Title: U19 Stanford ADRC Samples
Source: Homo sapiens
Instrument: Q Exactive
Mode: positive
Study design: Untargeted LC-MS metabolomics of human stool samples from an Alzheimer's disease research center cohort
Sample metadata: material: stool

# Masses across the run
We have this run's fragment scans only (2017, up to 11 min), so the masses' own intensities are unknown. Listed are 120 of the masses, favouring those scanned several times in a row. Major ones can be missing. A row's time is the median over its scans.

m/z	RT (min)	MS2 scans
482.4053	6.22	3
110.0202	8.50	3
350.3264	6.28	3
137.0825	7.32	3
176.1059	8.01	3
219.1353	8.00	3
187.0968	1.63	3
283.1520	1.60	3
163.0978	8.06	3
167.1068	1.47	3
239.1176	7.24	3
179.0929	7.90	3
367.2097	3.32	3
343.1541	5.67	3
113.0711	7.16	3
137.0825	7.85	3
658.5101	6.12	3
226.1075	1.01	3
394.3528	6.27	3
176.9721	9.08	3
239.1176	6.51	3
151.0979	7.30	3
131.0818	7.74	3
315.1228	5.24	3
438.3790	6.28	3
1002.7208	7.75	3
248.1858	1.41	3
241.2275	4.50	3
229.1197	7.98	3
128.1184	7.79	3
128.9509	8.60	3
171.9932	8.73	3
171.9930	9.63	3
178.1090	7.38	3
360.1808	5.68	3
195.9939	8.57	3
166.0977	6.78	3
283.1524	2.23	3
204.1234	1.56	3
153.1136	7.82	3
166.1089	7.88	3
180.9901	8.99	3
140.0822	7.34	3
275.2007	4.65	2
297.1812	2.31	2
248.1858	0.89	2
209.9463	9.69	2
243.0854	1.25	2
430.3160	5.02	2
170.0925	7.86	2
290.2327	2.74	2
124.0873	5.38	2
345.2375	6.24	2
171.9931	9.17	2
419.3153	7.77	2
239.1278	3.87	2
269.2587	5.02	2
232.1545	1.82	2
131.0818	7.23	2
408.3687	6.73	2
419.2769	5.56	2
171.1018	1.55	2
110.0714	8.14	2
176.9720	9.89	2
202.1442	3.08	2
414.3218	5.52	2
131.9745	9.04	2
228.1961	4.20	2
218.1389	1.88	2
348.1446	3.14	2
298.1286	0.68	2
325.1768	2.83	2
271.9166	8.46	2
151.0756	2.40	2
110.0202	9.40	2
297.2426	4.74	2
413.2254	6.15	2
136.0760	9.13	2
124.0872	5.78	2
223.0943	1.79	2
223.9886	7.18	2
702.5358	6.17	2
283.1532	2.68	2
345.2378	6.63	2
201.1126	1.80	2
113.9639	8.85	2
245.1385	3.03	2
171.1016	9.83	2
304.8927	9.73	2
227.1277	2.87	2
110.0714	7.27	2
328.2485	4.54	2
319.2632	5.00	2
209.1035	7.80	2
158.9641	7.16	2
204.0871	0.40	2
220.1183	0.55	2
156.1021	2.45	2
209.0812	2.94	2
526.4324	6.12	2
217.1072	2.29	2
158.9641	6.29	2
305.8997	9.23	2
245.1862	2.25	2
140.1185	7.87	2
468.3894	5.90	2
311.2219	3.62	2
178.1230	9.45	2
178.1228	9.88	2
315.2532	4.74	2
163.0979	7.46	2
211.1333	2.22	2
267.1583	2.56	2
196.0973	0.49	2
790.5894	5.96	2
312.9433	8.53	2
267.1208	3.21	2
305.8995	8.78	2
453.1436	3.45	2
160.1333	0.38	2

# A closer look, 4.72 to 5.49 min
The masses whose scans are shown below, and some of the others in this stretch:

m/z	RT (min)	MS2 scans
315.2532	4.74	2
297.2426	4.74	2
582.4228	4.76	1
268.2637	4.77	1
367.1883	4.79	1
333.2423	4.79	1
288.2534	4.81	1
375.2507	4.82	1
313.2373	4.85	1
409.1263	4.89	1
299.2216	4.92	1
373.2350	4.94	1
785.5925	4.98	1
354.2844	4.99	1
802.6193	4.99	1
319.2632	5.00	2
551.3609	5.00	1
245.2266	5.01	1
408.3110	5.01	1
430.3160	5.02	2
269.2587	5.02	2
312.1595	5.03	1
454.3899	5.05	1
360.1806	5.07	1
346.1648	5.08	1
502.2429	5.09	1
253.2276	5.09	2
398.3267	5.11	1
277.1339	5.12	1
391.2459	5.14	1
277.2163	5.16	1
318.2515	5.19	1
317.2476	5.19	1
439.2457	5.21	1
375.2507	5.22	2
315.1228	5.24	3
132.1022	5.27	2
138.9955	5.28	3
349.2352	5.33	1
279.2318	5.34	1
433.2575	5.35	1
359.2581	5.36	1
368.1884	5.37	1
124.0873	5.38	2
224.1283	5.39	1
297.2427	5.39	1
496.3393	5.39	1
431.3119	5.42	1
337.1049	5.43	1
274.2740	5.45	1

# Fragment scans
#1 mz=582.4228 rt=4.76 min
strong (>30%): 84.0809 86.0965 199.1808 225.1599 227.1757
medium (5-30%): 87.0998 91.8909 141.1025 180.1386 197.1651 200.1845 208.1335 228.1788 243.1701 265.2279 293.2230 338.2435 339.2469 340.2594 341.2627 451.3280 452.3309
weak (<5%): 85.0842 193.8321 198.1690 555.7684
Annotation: Ion C30H56N5O6+, likely [M+H]+ of C30H55N5O6; structure open. Estimated probability 0.71. Class: Carboxylic acids and derivatives.
Fragment ions: 84.0809 C5H10N+ | 86.0965 C5H12N+ | 141.1025 C7H13N2O+ | 180.1386 C11H18NO+ | 197.1651 C11H21N2O+ | 199.1808 C11H23N2O+ | 208.1335 C12H18NO2+ | 225.1599 C12H21N2O2+ | 227.1757 C12H23N2O2+ | 243.1701 C12H23N2O3+ | 265.2279 C16H29N2O+ | 293.2230 C17H29N2O2+ | 338.2435 C18H32N3O3+ | 340.2594 C18H34N3O3+ | 451.3280 C24H43N4O4+

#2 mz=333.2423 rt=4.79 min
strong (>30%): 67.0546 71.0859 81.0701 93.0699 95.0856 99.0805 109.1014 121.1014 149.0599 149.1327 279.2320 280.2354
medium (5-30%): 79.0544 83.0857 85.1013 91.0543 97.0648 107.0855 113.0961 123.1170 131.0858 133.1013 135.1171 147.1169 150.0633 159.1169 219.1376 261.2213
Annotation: The ion is C21H33O3+. Estimated probability 0.97.
Fragment ions: 67.0546 C5H7+ | 71.0859 C5H11+ | 79.0544 C6H7+ | 81.0701 C6H9+ | 83.0857 C6H11+ | 85.1013 C6H13+ | 91.0543 C7H7+ | 93.0699 C7H9+ | 95.0856 C7H11+ | 97.0648 C6H9O+ | 99.0805 C6H11O+ | 107.0855 C8H11+ | 109.1014 C8H13+ | 113.0961 C7H13O+ | 121.1014 C9H13+ | 123.1170 C9H15+ | 131.0858 C10H11+ | 133.1013 C10H13+ | 135.1171 C10H15+ | 147.1169 C11H15+ | 149.0599 C9H9O2+ | 149.1327 C11H17+ | 159.1169 C12H15+ | 219.1376 C14H19O2+ | 261.2213 C18H29O+ (loss of C3H4O2) | 279.2320 C18H31O2+ (loss of C3H2O)

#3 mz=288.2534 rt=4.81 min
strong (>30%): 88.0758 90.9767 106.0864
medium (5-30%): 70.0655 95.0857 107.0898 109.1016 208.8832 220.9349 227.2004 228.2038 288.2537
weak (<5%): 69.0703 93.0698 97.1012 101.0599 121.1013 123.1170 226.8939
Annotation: [M+H]+ of C16H33NO3: Lauryl diethanolamide, CCCCCCCCCCCC(=O)N(CCO)CCO, or an isomer much like it. Estimated probability 0.91. Class: Fatty Acyls.
Fragment ions: 69.0703 C5H9+ | 70.0655 C4H8N+ | 88.0758 C4H10NO+ | 93.0698 C7H9+ | 95.0857 C7H11+ | 97.1012 C7H13+ | 101.0599 C5H9O2+ | 106.0864 C4H12NO2+ | 109.1016 C8H13+ | 121.1013 C9H13+ | 123.1170 C9H15+ | 227.2004 C14H27O2+ (loss of C2H7NO) | 288.2537 C16H34NO3+ (precursor)

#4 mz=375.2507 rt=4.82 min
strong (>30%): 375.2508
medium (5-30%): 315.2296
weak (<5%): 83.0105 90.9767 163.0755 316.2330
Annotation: Ion C21H36NaO4+, likely [M+Na]+ of C21H36O4; structure open. Estimated probability 0.99.
Fragment ions: 83.0105 C2H4NaO2+ | 163.0755 C10H11O2+ | 315.2296 C19H32NaO2+ (loss of C2H4O2) | 375.2508 C21H36NaO4+ (precursor)

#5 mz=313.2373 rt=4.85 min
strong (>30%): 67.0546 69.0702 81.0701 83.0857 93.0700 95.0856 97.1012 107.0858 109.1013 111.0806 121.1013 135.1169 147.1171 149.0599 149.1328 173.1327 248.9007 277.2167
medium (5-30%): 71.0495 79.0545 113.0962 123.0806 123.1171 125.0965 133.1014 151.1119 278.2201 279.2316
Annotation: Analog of FA 18:1;O2; mass difference -2.0157, -H2. That gives C18H32O4 ([M+H]+). Treat the relationship as a lead only.
Fragment ions: 67.0546 C5H7+ | 69.0702 C5H9+ | 71.0495 C4H7O+ | 79.0545 C6H7+ | 81.0701 C6H9+ | 83.0857 C6H11+ | 93.0700 C7H9+ | 95.0856 C7H11+ | 97.1012 C7H13+ | 107.0858 C8H11+ | 109.1013 C8H13+ | 111.0806 C7H11O+ | 113.0962 C7H13O+ | 121.1013 C9H13+ | 123.1171 C9H15+ | 133.1014 C10H13+ | 135.1169 C10H15+ | 147.1171 C11H15+ | 149.0599 C9H9O2+ | 149.1328 C11H17+ | 151.1119 C10H15O+ | 277.2167 C18H29O2+ (loss of 2 H2O)

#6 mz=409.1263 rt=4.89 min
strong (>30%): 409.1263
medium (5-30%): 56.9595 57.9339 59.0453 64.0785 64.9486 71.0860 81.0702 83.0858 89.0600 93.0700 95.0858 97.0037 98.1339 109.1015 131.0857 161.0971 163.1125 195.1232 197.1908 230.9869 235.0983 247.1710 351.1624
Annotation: Best ion formula, uncertain: C21H22NaO7+.

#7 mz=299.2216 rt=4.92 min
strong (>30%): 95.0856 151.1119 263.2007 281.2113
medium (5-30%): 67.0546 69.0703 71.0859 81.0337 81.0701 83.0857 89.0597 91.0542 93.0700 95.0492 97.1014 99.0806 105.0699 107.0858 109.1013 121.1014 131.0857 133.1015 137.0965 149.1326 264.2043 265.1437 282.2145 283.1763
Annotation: Ion C17H31O4+, likely [M+H]+ of C17H30O4; structure open. Estimated probability 0.84.
Fragment ions: 67.0546 C5H7+ | 69.0703 C5H9+ | 71.0859 C5H11+ | 81.0337 C5H5O+ | 81.0701 C6H9+ | 83.0857 C6H11+ | 91.0542 C7H7+ | 93.0700 C7H9+ | 95.0492 C6H7O+ | 95.0856 C7H11+ | 97.1014 C7H13+ | 99.0806 C6H11O+ | 105.0699 C8H9+ | 107.0858 C8H11+ | 109.1013 C8H13+ | 121.1014 C9H13+ | 131.0857 C10H11+ | 133.1015 C10H13+ | 137.0965 C9H13O+ | 149.1326 C11H17+ | 151.1119 C10H15O+ | 263.2007 C17H27O2+ (loss of 2 H2O) | 281.2113 C17H29O3+ (loss of H2O)

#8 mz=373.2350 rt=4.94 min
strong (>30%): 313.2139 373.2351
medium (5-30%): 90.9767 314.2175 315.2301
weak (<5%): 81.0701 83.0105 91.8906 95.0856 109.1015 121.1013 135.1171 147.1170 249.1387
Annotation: Ion C21H34NaO4+, likely [M+Na]+ of C21H34O4; structure open. Estimated probability 0.97.
Fragment ions: 81.0701 C6H9+ | 83.0105 C2H4NaO2+ | 95.0856 C7H11+ | 109.1015 C8H13+ | 121.1013 C9H13+ | 135.1171 C10H15+ | 147.1170 C11H15+ | 313.2139 C19H30NaO2+ (loss of C2H4O2) | 315.2301 C19H32NaO2+ (loss of C2H2O2) | 373.2351 C21H34NaO4+ (precursor)

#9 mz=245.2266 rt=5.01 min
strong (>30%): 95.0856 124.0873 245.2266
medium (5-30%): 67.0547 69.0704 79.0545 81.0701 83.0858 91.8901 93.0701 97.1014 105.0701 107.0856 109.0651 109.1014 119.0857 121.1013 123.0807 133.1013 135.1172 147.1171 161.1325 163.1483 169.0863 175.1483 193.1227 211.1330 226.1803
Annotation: The ion is C18H29+. Estimated probability 0.96.
Fragment ions: 67.0547 C5H7+ | 69.0704 C5H9+ | 79.0545 C6H7+ | 81.0701 C6H9+ | 83.0858 C6H11+ | 93.0701 C7H9+ | 95.0856 C7H11+ | 97.1014 C7H13+ | 105.0701 C8H9+ | 107.0856 C8H11+ | 109.1014 C8H13+ | 119.0857 C9H11+ | 121.1013 C9H13+ | 133.1013 C10H13+ | 135.1172 C10H15+ | 147.1171 C11H15+ (loss of C7H14) | 161.1325 C12H17+ (loss of C6H12) | 163.1483 C12H19+ (loss of C6H10) | 175.1483 C13H19+ (loss of C5H10) | 245.2266 C18H29+ (precursor)

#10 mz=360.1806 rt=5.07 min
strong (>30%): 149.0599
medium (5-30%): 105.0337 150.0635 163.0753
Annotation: Best ion formula, uncertain: C20H26NO5+. Estimated probability 0.53.
Fragment ions: 105.0337 C7H5O+ | 149.0599 C9H9O2+ | 163.0753 C10H11O2+

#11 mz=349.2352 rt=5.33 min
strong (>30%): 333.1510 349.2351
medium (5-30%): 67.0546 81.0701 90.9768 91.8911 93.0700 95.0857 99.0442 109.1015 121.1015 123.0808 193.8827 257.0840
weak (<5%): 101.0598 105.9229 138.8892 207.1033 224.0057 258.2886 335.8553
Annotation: Best ion formula, uncertain: C19H34NaO4+. Possibly formed in the source.

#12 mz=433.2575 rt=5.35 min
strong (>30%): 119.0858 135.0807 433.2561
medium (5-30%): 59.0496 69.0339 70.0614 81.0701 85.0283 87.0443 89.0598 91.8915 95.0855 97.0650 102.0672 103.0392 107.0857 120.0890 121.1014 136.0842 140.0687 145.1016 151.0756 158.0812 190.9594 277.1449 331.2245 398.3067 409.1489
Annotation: Low-mass fragments fit 158.0812 C7H12NO3+, 145.1016 C11H13+, 135.0807 C9H11O+, 121.1014 C9H13+, 119.0858 C9H11+, 107.0857 C8H11+, 103.0392 C4H7O3+, 97.0650 C6H9O+, 95.0855 C7H11+, 89.0598 C4H9O2+, 87.0443 C4H7O2+, 85.0283 C4H5O2+, 81.0701 C6H9+, 69.0339 C4H5O+, 59.0496 C3H7O+. No formula scored well. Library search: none.

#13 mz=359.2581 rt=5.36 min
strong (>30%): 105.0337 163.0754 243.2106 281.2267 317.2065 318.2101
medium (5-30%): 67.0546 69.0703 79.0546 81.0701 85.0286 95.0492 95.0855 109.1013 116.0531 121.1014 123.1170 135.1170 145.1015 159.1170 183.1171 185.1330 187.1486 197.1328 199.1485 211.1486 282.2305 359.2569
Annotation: Ion C23H35O3+, likely [M+H]+ of C23H34O3; structure open. Estimated probability 0.71.
Fragment ions: 67.0546 C5H7+ | 69.0703 C5H9+ | 79.0546 C6H7+ | 81.0701 C6H9+ | 85.0286 C4H5O2+ | 95.0492 C6H7O+ | 95.0855 C7H11+ | 105.0337 C7H5O+ | 109.1013 C8H13+ | 121.1014 C9H13+ | 123.1170 C9H15+ | 135.1170 C10H15+ | 145.1015 C11H13+ | 159.1170 C12H15+ | 163.0754 C10H11O2+ | 183.1171 C14H15+ | 185.1330 C14H17+ | 187.1486 C14H19+ | 197.1328 C15H17+ | 199.1485 C15H19+ | 211.1486 C16H19+ | 243.2106 C18H27+ | 281.2267 C21H29+ (loss of C2H6O3) | 359.2569 C23H35O3+ (precursor)
Possible structures for C23H34O3 [M+H]+ (probability): 0.16 Pregnenolone acetate, CC(=O)OC1CCC2(C)C(=CCC3C2CCC2(C)C(C(C)=O)CCC32)C1 | 0.11 C#CC1(O)CCC2(C)C(CCC3C2CCC2(C)C(OC(C)=O)CCC32)C1 | 0.04 C#CC1(O)CCC2C3CCC4CC(OC(C)=O)CCC4(C)C3CCC21C | 0.03 CC(=O)OC1CCC2C3C=CC4C(C)(C)C(=O)CCC4(C)C3CCC12C | 0.66 not listed

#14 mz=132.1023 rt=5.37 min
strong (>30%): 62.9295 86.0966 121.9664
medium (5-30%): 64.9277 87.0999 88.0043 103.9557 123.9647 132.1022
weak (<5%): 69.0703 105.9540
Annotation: Ion C6H14NO2+, likely [M+H]+ of C6H13NO2; structure open. Much of the strong signal is not assigned to this ion.

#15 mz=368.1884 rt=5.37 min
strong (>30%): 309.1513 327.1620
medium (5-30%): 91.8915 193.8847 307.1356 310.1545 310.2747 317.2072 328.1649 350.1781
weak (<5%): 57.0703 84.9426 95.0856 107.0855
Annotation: Candidate ion formulas, none certain: C19H30NO4S+ 0.72. If right, neutral C19H29NO4S, [M+H]+. If C19H30NO4S+: fragment formulas: 350.1781 C19H28NO3S+, 327.1620 C17H27O4S+, 309.1513 C17H25O3S+, 307.1356 C17H23O3S+, 107.0855 C8H11+, 95.0856 C7H11+, 57.0703 C4H9+. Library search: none.

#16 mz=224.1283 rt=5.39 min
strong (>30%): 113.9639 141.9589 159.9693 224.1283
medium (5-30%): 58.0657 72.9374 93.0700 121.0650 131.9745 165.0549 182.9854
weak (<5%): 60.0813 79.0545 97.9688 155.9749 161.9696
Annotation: The ion is C12H18NO3+. A better scan would help confirm this. Much of the strong signal is not assigned to this ion.

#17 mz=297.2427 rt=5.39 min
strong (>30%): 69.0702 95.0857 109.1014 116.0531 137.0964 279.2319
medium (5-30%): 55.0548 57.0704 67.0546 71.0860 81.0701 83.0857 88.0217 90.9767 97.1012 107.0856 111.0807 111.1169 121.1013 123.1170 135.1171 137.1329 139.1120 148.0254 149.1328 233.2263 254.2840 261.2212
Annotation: The ion is C18H33O3+. Estimated probability 0.99.
Fragment ions: 55.0548 C4H7+ | 57.0704 C4H9+ | 67.0546 C5H7+ | 69.0702 C5H9+ | 71.0860 C5H11+ | 81.0701 C6H9+ | 83.0857 C6H11+ | 95.0857 C7H11+ | 97.1012 C7H13+ | 107.0856 C8H11+ | 109.1014 C8H13+ | 111.0807 C7H11O+ | 111.1169 C8H15+ | 121.1013 C9H13+ | 123.1170 C9H15+ | 135.1171 C10H15+ | 137.0964 C9H13O+ | 137.1329 C10H17+ | 139.1120 C9H15O+ | 149.1328 C11H17+ | 233.2263 C17H29+ (loss of CH2O2 + H2O) | 261.2212 C18H29O+ (loss of 2 H2O) | 279.2319 C18H31O2+ (loss of H2O)

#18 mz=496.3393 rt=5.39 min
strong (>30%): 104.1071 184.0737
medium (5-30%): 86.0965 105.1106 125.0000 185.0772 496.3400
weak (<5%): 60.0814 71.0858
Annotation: Level 3: LPC 16:0 | C24H50NO7P | [M+H]+.
Fragment ions: 60.0814 C3H10N+ | 71.0858 C5H11+ | 86.0965 C5H12N+ | 104.1071 C5H14NO+ | 125.0000 C2H6O4P+ | 184.0737 C5H15NO4P+ | 496.3400 C24H51NO7P+ (precursor)

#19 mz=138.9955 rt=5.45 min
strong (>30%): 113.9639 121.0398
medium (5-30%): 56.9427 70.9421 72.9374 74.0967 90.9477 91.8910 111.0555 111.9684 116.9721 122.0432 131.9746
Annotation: Reads as inorganic or metal-containing ion. Estimated probability 0.80.

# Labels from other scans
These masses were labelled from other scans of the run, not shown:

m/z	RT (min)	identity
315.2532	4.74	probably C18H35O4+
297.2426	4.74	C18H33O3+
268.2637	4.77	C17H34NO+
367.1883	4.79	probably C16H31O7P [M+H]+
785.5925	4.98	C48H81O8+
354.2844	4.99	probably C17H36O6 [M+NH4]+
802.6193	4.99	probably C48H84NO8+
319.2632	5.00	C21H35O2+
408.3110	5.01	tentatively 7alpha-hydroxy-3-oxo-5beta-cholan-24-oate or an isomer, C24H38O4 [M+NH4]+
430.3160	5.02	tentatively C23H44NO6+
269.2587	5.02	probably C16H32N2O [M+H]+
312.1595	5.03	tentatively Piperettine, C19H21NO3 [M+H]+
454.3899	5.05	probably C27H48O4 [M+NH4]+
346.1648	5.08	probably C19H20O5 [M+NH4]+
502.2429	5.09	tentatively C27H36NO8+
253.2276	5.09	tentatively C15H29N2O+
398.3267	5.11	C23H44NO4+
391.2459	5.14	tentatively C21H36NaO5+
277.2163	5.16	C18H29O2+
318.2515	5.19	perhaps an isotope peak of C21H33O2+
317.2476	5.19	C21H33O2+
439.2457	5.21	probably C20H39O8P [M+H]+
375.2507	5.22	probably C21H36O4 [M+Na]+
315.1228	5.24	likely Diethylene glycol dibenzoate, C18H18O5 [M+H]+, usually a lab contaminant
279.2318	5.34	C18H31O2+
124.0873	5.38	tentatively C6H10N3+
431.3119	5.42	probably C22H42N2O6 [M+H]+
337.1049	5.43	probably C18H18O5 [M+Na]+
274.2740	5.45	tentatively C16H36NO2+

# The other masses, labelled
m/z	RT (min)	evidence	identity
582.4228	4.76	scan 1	probably C30H55N5O6 [M+H]+
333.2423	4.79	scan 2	C21H33O3+
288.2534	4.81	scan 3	Lauryl diethanolamide or an isomer, C16H33NO3 [M+H]+, usually a lab contaminant
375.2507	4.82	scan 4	probably C21H36O4 [M+Na]+
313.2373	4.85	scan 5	probably C18H32O4 [M+H]+
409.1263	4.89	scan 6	tentatively C21H22NaO7+
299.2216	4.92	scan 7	probably C17H30O4 [M+H]+
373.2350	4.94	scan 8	probably C21H34O4 [M+Na]+
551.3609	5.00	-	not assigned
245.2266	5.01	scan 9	C18H29+
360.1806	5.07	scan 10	tentatively C20H26NO5+
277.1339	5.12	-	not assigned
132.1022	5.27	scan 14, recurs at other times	probably C6H13NO2 [M+H]+ (the spectrum may be mixed) (perhaps background, or a peak's tail)
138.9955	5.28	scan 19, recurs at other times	probably an inorganic or metal-containing ion (perhaps background, or a peak's tail)
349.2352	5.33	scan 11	tentatively C19H34NaO4+
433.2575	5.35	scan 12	not assigned
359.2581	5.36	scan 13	probably C23H34O3 [M+H]+
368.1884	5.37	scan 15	not assigned
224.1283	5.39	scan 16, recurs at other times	probably C12H18NO3+ (the spectrum may be mixed) (perhaps background, or a peak's tail)
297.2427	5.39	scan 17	C18H33O3+
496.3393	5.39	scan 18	LPC 16:0, C24H50NO7P [M+H]+